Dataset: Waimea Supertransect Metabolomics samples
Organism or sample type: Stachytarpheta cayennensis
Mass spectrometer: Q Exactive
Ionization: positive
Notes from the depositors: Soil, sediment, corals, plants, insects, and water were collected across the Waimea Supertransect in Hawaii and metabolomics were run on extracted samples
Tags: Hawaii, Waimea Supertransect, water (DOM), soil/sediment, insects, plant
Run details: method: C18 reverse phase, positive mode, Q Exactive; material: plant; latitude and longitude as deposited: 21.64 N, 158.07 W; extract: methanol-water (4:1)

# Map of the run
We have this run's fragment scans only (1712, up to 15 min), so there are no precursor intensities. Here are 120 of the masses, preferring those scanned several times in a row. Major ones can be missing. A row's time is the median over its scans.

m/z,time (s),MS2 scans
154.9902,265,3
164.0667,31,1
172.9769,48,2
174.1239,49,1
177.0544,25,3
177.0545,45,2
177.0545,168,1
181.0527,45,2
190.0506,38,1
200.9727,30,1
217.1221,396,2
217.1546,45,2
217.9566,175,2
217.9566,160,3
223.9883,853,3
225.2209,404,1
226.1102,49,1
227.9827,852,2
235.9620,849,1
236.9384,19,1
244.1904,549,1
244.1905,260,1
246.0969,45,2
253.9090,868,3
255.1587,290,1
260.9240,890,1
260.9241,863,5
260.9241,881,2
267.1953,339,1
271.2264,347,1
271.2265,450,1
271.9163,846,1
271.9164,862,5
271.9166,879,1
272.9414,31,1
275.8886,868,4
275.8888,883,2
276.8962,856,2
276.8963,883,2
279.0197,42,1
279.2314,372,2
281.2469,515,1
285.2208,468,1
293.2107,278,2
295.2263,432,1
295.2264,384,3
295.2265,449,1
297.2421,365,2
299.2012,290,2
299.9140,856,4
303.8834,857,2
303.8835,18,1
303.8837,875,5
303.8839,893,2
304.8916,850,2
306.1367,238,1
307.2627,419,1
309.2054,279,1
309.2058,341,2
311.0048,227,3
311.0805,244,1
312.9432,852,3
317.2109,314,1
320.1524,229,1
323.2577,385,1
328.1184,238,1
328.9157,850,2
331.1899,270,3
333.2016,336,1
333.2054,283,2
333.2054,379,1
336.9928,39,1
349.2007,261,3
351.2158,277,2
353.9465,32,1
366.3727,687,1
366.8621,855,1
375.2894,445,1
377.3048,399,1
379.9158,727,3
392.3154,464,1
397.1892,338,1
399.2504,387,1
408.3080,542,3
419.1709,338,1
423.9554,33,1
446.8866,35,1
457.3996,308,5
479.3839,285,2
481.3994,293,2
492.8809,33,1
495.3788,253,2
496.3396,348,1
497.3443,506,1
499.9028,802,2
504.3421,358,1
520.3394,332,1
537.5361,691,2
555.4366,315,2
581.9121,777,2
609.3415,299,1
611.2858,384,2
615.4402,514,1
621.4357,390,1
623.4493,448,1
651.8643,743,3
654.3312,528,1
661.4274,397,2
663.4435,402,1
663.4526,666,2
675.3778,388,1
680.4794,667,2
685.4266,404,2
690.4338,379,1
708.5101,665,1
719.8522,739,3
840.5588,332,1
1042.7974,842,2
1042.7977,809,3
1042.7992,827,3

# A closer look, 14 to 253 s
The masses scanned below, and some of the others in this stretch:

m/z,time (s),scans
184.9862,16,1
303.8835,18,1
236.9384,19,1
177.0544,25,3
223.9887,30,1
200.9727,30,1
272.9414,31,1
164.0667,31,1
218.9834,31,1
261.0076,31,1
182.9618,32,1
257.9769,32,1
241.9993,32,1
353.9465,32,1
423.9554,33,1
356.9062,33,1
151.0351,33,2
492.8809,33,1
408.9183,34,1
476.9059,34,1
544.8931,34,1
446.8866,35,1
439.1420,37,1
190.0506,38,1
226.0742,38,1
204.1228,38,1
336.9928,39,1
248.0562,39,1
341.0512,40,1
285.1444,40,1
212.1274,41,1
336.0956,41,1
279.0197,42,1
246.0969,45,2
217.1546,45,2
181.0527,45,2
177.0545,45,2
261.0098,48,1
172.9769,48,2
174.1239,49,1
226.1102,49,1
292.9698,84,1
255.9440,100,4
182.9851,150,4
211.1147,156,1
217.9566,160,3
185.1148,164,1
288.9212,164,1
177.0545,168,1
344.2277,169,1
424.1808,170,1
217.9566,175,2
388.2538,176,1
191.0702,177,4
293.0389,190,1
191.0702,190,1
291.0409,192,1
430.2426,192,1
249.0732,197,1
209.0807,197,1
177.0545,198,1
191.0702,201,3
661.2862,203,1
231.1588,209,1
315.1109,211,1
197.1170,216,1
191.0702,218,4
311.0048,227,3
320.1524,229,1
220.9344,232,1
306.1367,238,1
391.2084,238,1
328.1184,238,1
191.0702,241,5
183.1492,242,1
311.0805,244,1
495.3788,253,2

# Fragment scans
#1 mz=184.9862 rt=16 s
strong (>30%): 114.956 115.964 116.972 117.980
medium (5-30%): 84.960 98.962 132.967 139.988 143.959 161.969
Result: Likely inorganic or metal-containing ion.

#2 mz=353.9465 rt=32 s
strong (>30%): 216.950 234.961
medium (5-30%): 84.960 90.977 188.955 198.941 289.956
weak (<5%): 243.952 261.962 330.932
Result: Likely inorganic or metal-containing ion.

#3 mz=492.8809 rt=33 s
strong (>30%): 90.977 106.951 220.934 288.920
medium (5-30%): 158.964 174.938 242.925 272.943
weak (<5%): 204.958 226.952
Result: Likely inorganic or metal-containing ion.

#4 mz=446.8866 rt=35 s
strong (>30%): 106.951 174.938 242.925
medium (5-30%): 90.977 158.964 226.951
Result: Likely inorganic or metal-containing ion.

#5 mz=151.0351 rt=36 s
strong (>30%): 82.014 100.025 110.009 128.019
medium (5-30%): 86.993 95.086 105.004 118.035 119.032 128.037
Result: Probably not a sample metabolite as such: magnesium adduct ion, MgC5H7N2O2+.

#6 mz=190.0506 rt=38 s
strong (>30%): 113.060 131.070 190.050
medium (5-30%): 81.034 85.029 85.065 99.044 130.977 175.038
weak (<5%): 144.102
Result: Ion formula probably C5H13NNaO3S+.

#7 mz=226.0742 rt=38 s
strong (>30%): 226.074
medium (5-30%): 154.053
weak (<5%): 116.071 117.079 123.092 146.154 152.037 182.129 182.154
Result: Ion C7H16NO5S+, likely [M+H]+ of C7H15NO5S; structure open. This ion alone may not settle the call.
Annotated peaks: 154.053 = C4H12NO3S+ (C3H4O2 lost); 226.074 = C7H16NO5S+ precursor

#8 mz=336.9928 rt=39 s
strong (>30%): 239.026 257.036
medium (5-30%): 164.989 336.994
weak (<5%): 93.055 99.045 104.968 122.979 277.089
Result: Neutral losses: SO3 to 257.036. Ranked ion formulas (unconfirmed): C15H10ClO5S+, score 0.11; C16H10KO4S+, score 0.10. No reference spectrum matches.

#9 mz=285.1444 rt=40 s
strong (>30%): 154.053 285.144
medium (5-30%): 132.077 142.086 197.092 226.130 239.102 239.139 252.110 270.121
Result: Ion formula probably C13H21N2O5+. This ion alone may not settle the call.
Annotated peaks: 142.086 = C7H12NO2+; 154.053 = C10H6N2+•; 197.092 = C9H13N2O3+ (C4H8O2 lost); 239.102 = C11H15N2O4+ (C2H6O lost); 239.139 = C12H19N2O3+ (CH2O2 lost); 270.121 = C12H18N2O5+•; 285.144 = C13H21N2O5+ precursor

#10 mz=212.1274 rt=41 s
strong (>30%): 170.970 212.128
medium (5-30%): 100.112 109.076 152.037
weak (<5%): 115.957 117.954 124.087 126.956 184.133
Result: No formula scored well. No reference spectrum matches.

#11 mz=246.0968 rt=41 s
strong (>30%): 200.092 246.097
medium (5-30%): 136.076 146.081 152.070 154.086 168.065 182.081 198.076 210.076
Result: [M+H]+ of C10H15NO6; best candidate, uncertain: Mycosporine glycine, COC1=C(NCC(=O)O)CC(O)(CO)CC1=O.
Possible structures for C10H15NO6 [M+H]+ (probability): Mycosporine glycine, COC1=C(NCC(=O)O)CC(O)(CO)CC1=O, p=0.53; other, p=0.47
Annotated peaks: 136.076 = C8H10NO+; 146.081 = C6H12NO3+; 152.070 = C8H10NO2+ (C2H6O4 lost); 154.086 = C8H12NO2+ (C2H4O4 lost); 168.065 = C8H10NO3+ (C2H6O3 lost); 182.081 = C9H12NO3+ (CH2O2 + H2O lost); 198.076 = C9H12NO4+ (CH4O2 lost); 200.092 = C9H14NO4+ (CH2O2 lost); 210.076 = C10H12NO4+ (2 H2O lost); 246.097 = C10H16NO6+ precursor

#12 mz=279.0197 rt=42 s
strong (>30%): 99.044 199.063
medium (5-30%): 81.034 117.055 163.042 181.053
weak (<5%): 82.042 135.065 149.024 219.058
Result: Ion formula probably C6H15O8S2+.
Annotated peaks: 81.034 = C5H5O+; 99.044 = C5H7O2+; 117.055 = C5H9O3+; 135.065 = C5H11O4+; 181.053 = C6H13O4S+ (H2O4S lost); 199.063 = C6H15O5S+ (SO3 lost)

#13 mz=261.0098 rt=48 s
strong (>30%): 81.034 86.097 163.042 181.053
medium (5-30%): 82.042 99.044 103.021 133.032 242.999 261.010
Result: Neutral losses: SO3 to 181.053. No formula scored well. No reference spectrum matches.

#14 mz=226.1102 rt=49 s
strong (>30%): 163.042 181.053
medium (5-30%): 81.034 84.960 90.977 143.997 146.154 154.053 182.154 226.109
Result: Neutral losses: C2H7N to 181.053, SO3 to 146.154. Ranked ion formulas (unconfirmed): C8H20NO4S+, score 0.36. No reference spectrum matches.

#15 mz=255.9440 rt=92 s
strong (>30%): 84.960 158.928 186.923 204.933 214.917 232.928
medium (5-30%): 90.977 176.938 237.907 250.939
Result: Likely inorganic or metal-containing ion.

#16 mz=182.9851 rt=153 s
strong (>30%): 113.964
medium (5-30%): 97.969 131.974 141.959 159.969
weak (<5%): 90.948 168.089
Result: Likely inorganic or metal-containing ion.

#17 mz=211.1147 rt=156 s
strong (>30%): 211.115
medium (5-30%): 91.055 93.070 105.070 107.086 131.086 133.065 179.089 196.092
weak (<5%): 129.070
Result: Neutral losses: CH4O to 179.089. No formula scored well. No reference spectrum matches.

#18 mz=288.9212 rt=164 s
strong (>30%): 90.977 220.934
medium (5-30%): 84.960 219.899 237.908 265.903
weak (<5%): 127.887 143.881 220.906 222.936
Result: Likely inorganic or metal-containing ion.

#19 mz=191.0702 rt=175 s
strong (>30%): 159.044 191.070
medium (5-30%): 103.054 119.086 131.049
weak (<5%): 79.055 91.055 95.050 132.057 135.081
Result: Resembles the [M+H-H2O]+ spectrum of Sinapyl alcohol (COc1cc(C=CCO)cc(OC)c1O, m/z 193.0859); the precursor differs by -H2. Ion formula C11H11O3+. Treat the relationship as a lead only.
Annotated peaks: 79.055 = C6H7+; 91.055 = C7H7+; 95.050 = C6H7O+ (C5H4O2 lost); 103.054 = C8H7+ (C3H4O3 lost); 119.086 = C9H11+ (C2O3 lost); 131.049 = C9H7O+ (C2H4O2 lost); 135.081 = C9H11O+ (C2O2 lost); 159.044 = C10H7O2+ (CH4O lost); 191.070 = C11H11O3+ precursor

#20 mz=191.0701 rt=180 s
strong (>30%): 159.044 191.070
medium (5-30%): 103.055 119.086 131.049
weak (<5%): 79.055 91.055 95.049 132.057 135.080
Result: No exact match. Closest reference: Sinapyl alcohol, COc1cc(C=CCO)cc(OC)c1O ([M+H-H2O]+ 193.0859), shifted by -2.0157 (-H2). That gives C11H11O3+. The scaffold is a hypothesis.
Annotated peaks: 79.055 = C6H7+; 91.055 = C7H7+; 95.049 = C6H7O+ (C5H4O2 lost); 103.055 = C8H7+ (C3H4O3 lost); 119.086 = C9H11+ (C2O3 lost); 131.049 = C9H7O+ (C2H4O2 lost); 135.080 = C9H11O+ (C2O2 lost); 159.044 = C10H7O2+ (CH4O lost); 191.070 = C11H11O3+ precursor

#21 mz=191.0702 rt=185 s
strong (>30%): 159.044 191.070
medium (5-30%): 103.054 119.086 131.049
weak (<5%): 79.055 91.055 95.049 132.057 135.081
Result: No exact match. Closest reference: Sinapyl alcohol, COc1cc(C=CCO)cc(OC)c1O ([M+H-H2O]+ 193.0859), shifted by -2.0157 (-H2). That gives C11H11O3+. Treat the relationship as a lead only.
Annotated peaks: 79.055 = C6H7+; 91.055 = C7H7+; 95.049 = C6H7O+ (C5H4O2 lost); 103.054 = C8H7+ (C3H4O3 lost); 119.086 = C9H11+ (C2O3 lost); 131.049 = C9H7O+ (C2H4O2 lost); 135.081 = C9H11O+ (C2O2 lost); 159.044 = C10H7O2+ (CH4O lost); 191.070 = C11H11O3+ precursor

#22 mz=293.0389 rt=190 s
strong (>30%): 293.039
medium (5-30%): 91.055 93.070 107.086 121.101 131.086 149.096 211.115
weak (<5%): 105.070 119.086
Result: Ranked ion formulas (unconfirmed): C15H14ClO2S+, score 0.35. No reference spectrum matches.

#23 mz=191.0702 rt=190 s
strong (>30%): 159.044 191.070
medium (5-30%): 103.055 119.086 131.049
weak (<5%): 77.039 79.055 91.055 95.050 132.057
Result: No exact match. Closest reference: Sinapyl alcohol, COc1cc(C=CCO)cc(OC)c1O ([M+H-H2O]+ 193.0859), shifted by -2.0157 (-H2). That gives C11H11O3+. The formula is firmer than the structure.
Annotated peaks: 77.039 = C6H5+; 79.055 = C6H7+; 91.055 = C7H7+; 95.050 = C6H7O+ (C5H4O2 lost); 103.055 = C8H7+ (C3H4O3 lost); 119.086 = C9H11+ (C2O3 lost); 131.049 = C9H7O+ (C2H4O2 lost); 159.044 = C10H7O2+ (CH4O lost); 191.070 = C11H11O3+ precursor

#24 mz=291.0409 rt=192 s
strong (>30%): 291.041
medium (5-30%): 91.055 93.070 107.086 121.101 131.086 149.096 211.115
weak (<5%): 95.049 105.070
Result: No formula scored well. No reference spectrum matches.

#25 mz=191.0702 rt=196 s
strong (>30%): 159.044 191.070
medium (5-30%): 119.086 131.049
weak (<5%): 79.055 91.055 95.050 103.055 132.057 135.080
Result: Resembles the [M+H-H2O]+ spectrum of Sinapyl alcohol (COc1cc(C=CCO)cc(OC)c1O, m/z 193.0859); the precursor differs by -H2. Ion formula C11H11O3+. The formula is firmer than the structure.
Annotated peaks: 79.055 = C6H7+; 91.055 = C7H7+; 95.050 = C6H7O+ (C5H4O2 lost); 103.055 = C8H7+ (C3H4O3 lost); 119.086 = C9H11+ (C2O3 lost); 131.049 = C9H7O+ (C2H4O2 lost); 135.080 = C9H11O+ (C2O2 lost); 159.044 = C10H7O2+ (CH4O lost); 191.070 = C11H11O3+ precursor

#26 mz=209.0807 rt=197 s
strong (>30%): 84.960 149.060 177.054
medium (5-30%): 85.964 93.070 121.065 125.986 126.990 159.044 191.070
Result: Ion formula C11H13O4+; adduct and structure open.
Annotated peaks: 93.070 = C7H9+; 121.065 = C8H9O+ (C3H4O3 lost); 149.060 = C9H9O2+ (C2H4O2 lost); 159.044 = C10H7O2+; 177.054 = C10H9O3+ (CH4O lost); 191.070 = C11H11O3+ (H2O lost)

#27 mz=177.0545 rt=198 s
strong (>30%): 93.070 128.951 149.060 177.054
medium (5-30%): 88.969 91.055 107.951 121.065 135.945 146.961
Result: Ion formula probably C10H9O3+.
Annotated peaks: 91.055 = C7H7+ (C3H2O3 lost); 93.070 = C7H9+ (C3O3 lost); 121.065 = C8H9O+ (C2O2 lost); 149.060 = C9H9O2+ (CO lost); 177.054 = C10H9O3+ precursor

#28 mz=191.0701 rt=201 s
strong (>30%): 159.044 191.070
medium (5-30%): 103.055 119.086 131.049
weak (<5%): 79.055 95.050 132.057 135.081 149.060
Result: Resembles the [M+H-H2O]+ spectrum of Sinapyl alcohol (COc1cc(C=CCO)cc(OC)c1O, m/z 193.0859); the precursor differs by -H2. That gives C11H11O3+. The formula is firmer than the structure.
Annotated peaks: 79.055 = C6H7+; 95.050 = C6H7O+ (C5H4O2 lost); 103.055 = C8H7+ (C3H4O3 lost); 119.086 = C9H11+ (C2O3 lost); 131.049 = C9H7O+ (C2H4O2 lost); 135.081 = C9H11O+ (C2O2 lost); 149.060 = C9H9O2+ (C2H2O lost); 159.044 = C10H7O2+ (CH4O lost); 191.070 = C11H11O3+ precursor

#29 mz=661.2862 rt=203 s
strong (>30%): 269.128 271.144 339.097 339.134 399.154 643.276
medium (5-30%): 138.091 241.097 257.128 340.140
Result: Ion formula probably C35H41N4O9+. The call may need more than this one scan.
Annotated peaks: 138.091 = C8H12NO+; 241.097 = C14H13N2O2+; 339.134 = C19H19N2O4+; 340.140 = C16H22NO7+; 399.154 = C18H25NO9+•; 643.276 = C35H39N4O8+ (H2O lost)

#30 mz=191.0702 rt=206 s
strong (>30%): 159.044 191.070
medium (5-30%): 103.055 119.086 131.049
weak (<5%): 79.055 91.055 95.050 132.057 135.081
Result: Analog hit: Sinapyl alcohol | COc1cc(C=CCO)cc(OC)c1O | [M+H-H2O]+ | delta -2.0157 | -H2. That gives C11H11O3+. Treat the relationship as a lead only.
Annotated peaks: 79.055 = C6H7+; 91.055 = C7H7+; 95.050 = C6H7O+ (C5H4O2 lost); 103.055 = C8H7+ (C3H4O3 lost); 119.086 = C9H11+ (C2O3 lost); 131.049 = C9H7O+ (C2H4O2 lost); 135.081 = C9H11O+ (C2O2 lost); 159.044 = C10H7O2+ (CH4O lost); 191.070 = C11H11O3+ precursor

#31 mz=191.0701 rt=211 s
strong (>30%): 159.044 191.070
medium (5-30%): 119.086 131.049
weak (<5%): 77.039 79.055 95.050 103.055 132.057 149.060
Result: Ion formula C11H11O3+; adduct and structure open.
Annotated peaks: 103.055 = C8H7+ (C3H4O3 lost); 119.086 = C9H11+ (C2O3 lost); 131.049 = C9H7O+ (C2H4O2 lost); 159.044 = C10H7O2+ (CH4O lost); 191.070 = C11H11O3+ precursor

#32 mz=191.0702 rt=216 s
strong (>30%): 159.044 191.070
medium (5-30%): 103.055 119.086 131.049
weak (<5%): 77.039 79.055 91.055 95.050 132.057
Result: Ion formula C11H11O3+; adduct and structure open.
Annotated peaks: 103.055 = C8H7+ (C3H4O3 lost); 119.086 = C9H11+ (C2O3 lost); 131.049 = C9H7O+ (C2H4O2 lost); 159.044 = C10H7O2+ (CH4O lost); 191.070 = C11H11O3+ precursor

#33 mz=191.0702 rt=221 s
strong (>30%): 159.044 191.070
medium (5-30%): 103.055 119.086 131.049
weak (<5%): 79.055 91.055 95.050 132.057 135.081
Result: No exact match. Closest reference: Sinapyl alcohol, COc1cc(C=CCO)cc(OC)c1O ([M+H-H2O]+ 193.0859), shifted by -2.0157 (-H2). That gives C11H11O3+. The formula is firmer than the structure.
Annotated peaks: 79.055 = C6H7+; 91.055 = C7H7+; 95.050 = C6H7O+ (C5H4O2 lost); 103.055 = C8H7+ (C3H4O3 lost); 119.086 = C9H11+ (C2O3 lost); 131.049 = C9H7O+ (C2H4O2 lost); 135.081 = C9H11O+ (C2O2 lost); 159.044 = C10H7O2+ (CH4O lost); 191.070 = C11H11O3+ precursor

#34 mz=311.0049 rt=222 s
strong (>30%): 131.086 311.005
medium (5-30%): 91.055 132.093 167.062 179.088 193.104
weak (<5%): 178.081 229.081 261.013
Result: No formula scored well. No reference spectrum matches.

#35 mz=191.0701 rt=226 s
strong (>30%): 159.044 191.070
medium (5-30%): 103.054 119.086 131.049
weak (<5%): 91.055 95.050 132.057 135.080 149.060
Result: Ion formula C11H11O3+; adduct and structure open.
Annotated peaks: 103.054 = C8H7+ (C3H4O3 lost); 119.086 = C9H11+ (C2O3 lost); 131.049 = C9H7O+ (C2H4O2 lost); 159.044 = C10H7O2+ (CH4O lost); 191.070 = C11H11O3+ precursor

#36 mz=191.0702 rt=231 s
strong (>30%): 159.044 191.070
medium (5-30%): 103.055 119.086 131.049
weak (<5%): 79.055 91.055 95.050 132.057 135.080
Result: Level 3: related to the [M+H-H2O]+ ion of Sinapyl alcohol, COc1cc(C=CCO)cc(OC)c1O, with -H2 (-2.0157 Da). Ion formula C11H11O3+. The formula is firmer than the structure.
Annotated peaks: 79.055 = C6H7+; 91.055 = C7H7+; 95.050 = C6H7O+ (C5H4O2 lost); 103.055 = C8H7+ (C3H4O3 lost); 119.086 = C9H11+ (C2O3 lost); 131.049 = C9H7O+ (C2H4O2 lost); 135.080 = C9H11O+ (C2O2 lost); 159.044 = C10H7O2+ (CH4O lost); 191.070 = C11H11O3+ precursor

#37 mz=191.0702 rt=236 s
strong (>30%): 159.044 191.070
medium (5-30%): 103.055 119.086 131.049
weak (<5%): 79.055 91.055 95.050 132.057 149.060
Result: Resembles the [M+H-H2O]+ spectrum of Sinapyl alcohol (COc1cc(C=CCO)cc(OC)c1O, m/z 193.0859); the precursor differs by -H2. That gives C11H11O3+. The link is tentative.
Annotated peaks: 79.055 = C6H7+; 91.055 = C7H7+; 95.050 = C6H7O+ (C5H4O2 lost); 103.055 = C8H7+ (C3H4O3 lost); 119.086 = C9H11+ (C2O3 lost); 131.049 = C9H7O+ (C2H4O2 lost); 149.060 = C9H9O2+ (C2H2O lost); 159.044 = C10H7O2+ (CH4O lost); 191.070 = C11H11O3+ precursor

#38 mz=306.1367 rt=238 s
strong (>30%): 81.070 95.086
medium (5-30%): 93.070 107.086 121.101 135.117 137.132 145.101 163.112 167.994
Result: Ion formula probably C13H24NO5S+.
Annotated peaks: 81.070 = C6H9+; 93.070 = C7H9+; 95.086 = C7H11+; 107.086 = C8H11+; 121.101 = C9H13+; 135.117 = C10H15+; 137.132 = C10H17+; 145.101 = C11H13+; 163.112 = C11H15O+

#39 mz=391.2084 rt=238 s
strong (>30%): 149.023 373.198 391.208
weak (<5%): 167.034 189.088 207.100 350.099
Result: Ion formula probably C20H32NaO6+.
Annotated peaks: 149.023 = C8H5O3+; 167.034 = C8H7O4+; 373.198 = C20H30NaO5+ (H2O lost); 391.208 = C20H32NaO6+ precursor

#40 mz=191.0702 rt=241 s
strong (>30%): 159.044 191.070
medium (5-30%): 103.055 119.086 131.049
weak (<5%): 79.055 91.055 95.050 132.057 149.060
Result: Ion formula C11H11O3+; adduct and structure open.
Annotated peaks: 95.050 = C6H7O+ (C5H4O2 lost); 103.055 = C8H7+ (C3H4O3 lost); 119.086 = C9H11+ (C2O3 lost); 131.049 = C9H7O+ (C2H4O2 lost); 159.044 = C10H7O2+ (CH4O lost); 191.070 = C11H11O3+ precursor

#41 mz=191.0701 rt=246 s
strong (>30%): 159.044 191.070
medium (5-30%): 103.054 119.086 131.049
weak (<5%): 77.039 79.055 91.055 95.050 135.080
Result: Ion formula C11H11O3+; adduct and structure open.
Annotated peaks: 95.050 = C6H7O+ (C5H4O2 lost); 103.054 = C8H7+ (C3H4O3 lost); 119.086 = C9H11+ (C2O3 lost); 131.049 = C9H7O+ (C2H4O2 lost); 159.044 = C10H7O2+ (CH4O lost); 191.070 = C11H11O3+ precursor

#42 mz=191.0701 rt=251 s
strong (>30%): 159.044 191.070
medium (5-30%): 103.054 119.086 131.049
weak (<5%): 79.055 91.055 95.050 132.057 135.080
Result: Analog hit: Sinapyl alcohol | COc1cc(C=CCO)cc(OC)c1O | [M+H-H2O]+ | delta -2.0157 | -H2. Ion formula C11H11O3+. The link is tentative.
Annotated peaks: 79.055 = C6H7+; 91.055 = C7H7+; 95.050 = C6H7O+ (C5H4O2 lost); 103.054 = C8H7+ (C3H4O3 lost); 119.086 = C9H11+ (C2O3 lost); 131.049 = C9H7O+ (C2H4O2 lost); 135.080 = C9H11O+ (C2O2 lost); 159.044 = C10H7O2+ (CH4O lost); 191.070 = C11H11O3+ precursor

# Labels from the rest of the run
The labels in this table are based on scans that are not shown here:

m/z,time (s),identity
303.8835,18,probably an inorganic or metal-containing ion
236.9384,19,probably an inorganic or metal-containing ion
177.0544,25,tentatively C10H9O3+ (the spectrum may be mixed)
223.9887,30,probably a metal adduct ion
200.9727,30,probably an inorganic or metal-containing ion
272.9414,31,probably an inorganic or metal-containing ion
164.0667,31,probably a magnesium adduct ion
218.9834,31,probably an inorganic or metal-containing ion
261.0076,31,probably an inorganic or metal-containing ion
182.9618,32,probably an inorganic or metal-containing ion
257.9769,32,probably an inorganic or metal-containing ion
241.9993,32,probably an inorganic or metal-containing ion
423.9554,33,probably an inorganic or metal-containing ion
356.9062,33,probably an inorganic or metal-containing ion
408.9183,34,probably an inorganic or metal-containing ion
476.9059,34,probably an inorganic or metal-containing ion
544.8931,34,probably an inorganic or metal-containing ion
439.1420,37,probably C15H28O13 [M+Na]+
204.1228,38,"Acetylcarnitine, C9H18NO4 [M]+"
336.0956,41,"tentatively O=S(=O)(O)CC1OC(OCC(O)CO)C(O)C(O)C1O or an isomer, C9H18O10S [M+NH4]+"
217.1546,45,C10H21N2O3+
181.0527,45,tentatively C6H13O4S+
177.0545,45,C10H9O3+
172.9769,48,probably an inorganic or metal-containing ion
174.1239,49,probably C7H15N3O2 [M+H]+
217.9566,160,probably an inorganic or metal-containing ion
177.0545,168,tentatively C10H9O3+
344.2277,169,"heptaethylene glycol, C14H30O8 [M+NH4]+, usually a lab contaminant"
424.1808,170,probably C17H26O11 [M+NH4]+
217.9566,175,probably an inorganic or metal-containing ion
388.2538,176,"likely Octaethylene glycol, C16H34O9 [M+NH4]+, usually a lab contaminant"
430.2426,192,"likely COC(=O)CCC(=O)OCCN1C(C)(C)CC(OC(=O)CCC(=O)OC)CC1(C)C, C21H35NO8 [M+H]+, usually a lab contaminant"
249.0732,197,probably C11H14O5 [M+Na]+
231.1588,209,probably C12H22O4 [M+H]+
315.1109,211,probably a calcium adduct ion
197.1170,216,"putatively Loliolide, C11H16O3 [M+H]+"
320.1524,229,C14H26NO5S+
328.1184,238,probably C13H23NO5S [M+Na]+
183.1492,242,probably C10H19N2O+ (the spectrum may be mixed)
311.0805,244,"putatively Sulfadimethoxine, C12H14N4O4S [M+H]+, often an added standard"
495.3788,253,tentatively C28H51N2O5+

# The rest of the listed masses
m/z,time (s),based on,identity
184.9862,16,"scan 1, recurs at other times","probably an inorganic or metal-containing ion (perhaps background, or a peak's tail)"
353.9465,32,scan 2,probably an inorganic or metal-containing ion
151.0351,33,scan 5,probably a magnesium adduct ion
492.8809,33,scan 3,probably an inorganic or metal-containing ion
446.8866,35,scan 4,probably an inorganic or metal-containing ion
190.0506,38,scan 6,tentatively C5H13NNaO3S+
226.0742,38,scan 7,probably C7H15NO5S [M+H]+
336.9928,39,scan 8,unassigned
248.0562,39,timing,probably [M+Na]+ of the molecule that gives 226.0742 (C7H15NO5S)
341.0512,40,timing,probably [M+Na]+ of the molecule that gives 336.0956 (tentatively O=S(=O)(O)CC1OC(OCC(O)CO)C(O)C(O)C1O or an isomer)
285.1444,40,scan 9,tentatively C13H21N2O5+
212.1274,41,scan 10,unassigned
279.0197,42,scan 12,tentatively C6H15O8S2+
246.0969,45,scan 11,"tentatively Mycosporine glycine, C10H15NO6 [M+H]+"
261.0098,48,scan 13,unassigned
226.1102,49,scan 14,unassigned
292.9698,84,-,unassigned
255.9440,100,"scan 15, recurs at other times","probably an inorganic or metal-containing ion (perhaps background, or a peak's tail)"
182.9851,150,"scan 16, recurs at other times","probably an inorganic or metal-containing ion (perhaps background, or a peak's tail)"
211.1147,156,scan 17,unassigned
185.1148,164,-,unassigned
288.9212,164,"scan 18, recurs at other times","probably an inorganic or metal-containing ion (perhaps background, or a peak's tail)"
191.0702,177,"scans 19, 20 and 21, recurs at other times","C11H11O3+ (perhaps background, or a peak's tail)"
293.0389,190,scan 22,unassigned
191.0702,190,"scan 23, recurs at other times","C11H11O3+ (perhaps background, or a peak's tail)"
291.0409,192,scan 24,unassigned
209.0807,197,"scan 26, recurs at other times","C11H13O4+ (perhaps background, or a peak's tail)"
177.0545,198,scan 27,tentatively C10H9O3+
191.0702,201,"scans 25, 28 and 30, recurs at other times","C11H11O3+ (perhaps background, or a peak's tail)"
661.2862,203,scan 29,tentatively C35H41N4O9+
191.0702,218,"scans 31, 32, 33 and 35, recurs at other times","C11H11O3+ (perhaps background, or a peak's tail)"
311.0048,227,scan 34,unassigned
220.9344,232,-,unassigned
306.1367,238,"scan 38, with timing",probably [M+H]+ of the molecule that gives 328.1184 (C13H23NO5S)
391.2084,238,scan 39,tentatively C20H32NaO6+
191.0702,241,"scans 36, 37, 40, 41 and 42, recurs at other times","C11H11O3+ (perhaps background, or a peak's tail)"

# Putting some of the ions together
- At 38 s, 2 masses probably come from one molecule, C7H15NO5S: 226.0742 [M+H]+ and 248.0562 [M+Na]+.
- At 41 s, 2 masses probably come from one molecule, tentatively O=S(=O)(O)CC1OC(OCC(O)CO)C(O)C(O)C1O or an isomer (C9H18O10S): 336.0956 [M+NH4]+ and 341.0512 [M+Na]+.
- At 238 s, 2 masses probably come from one molecule, C13H23NO5S: 328.1184 [M+Na]+ and 306.1367 [M+H]+.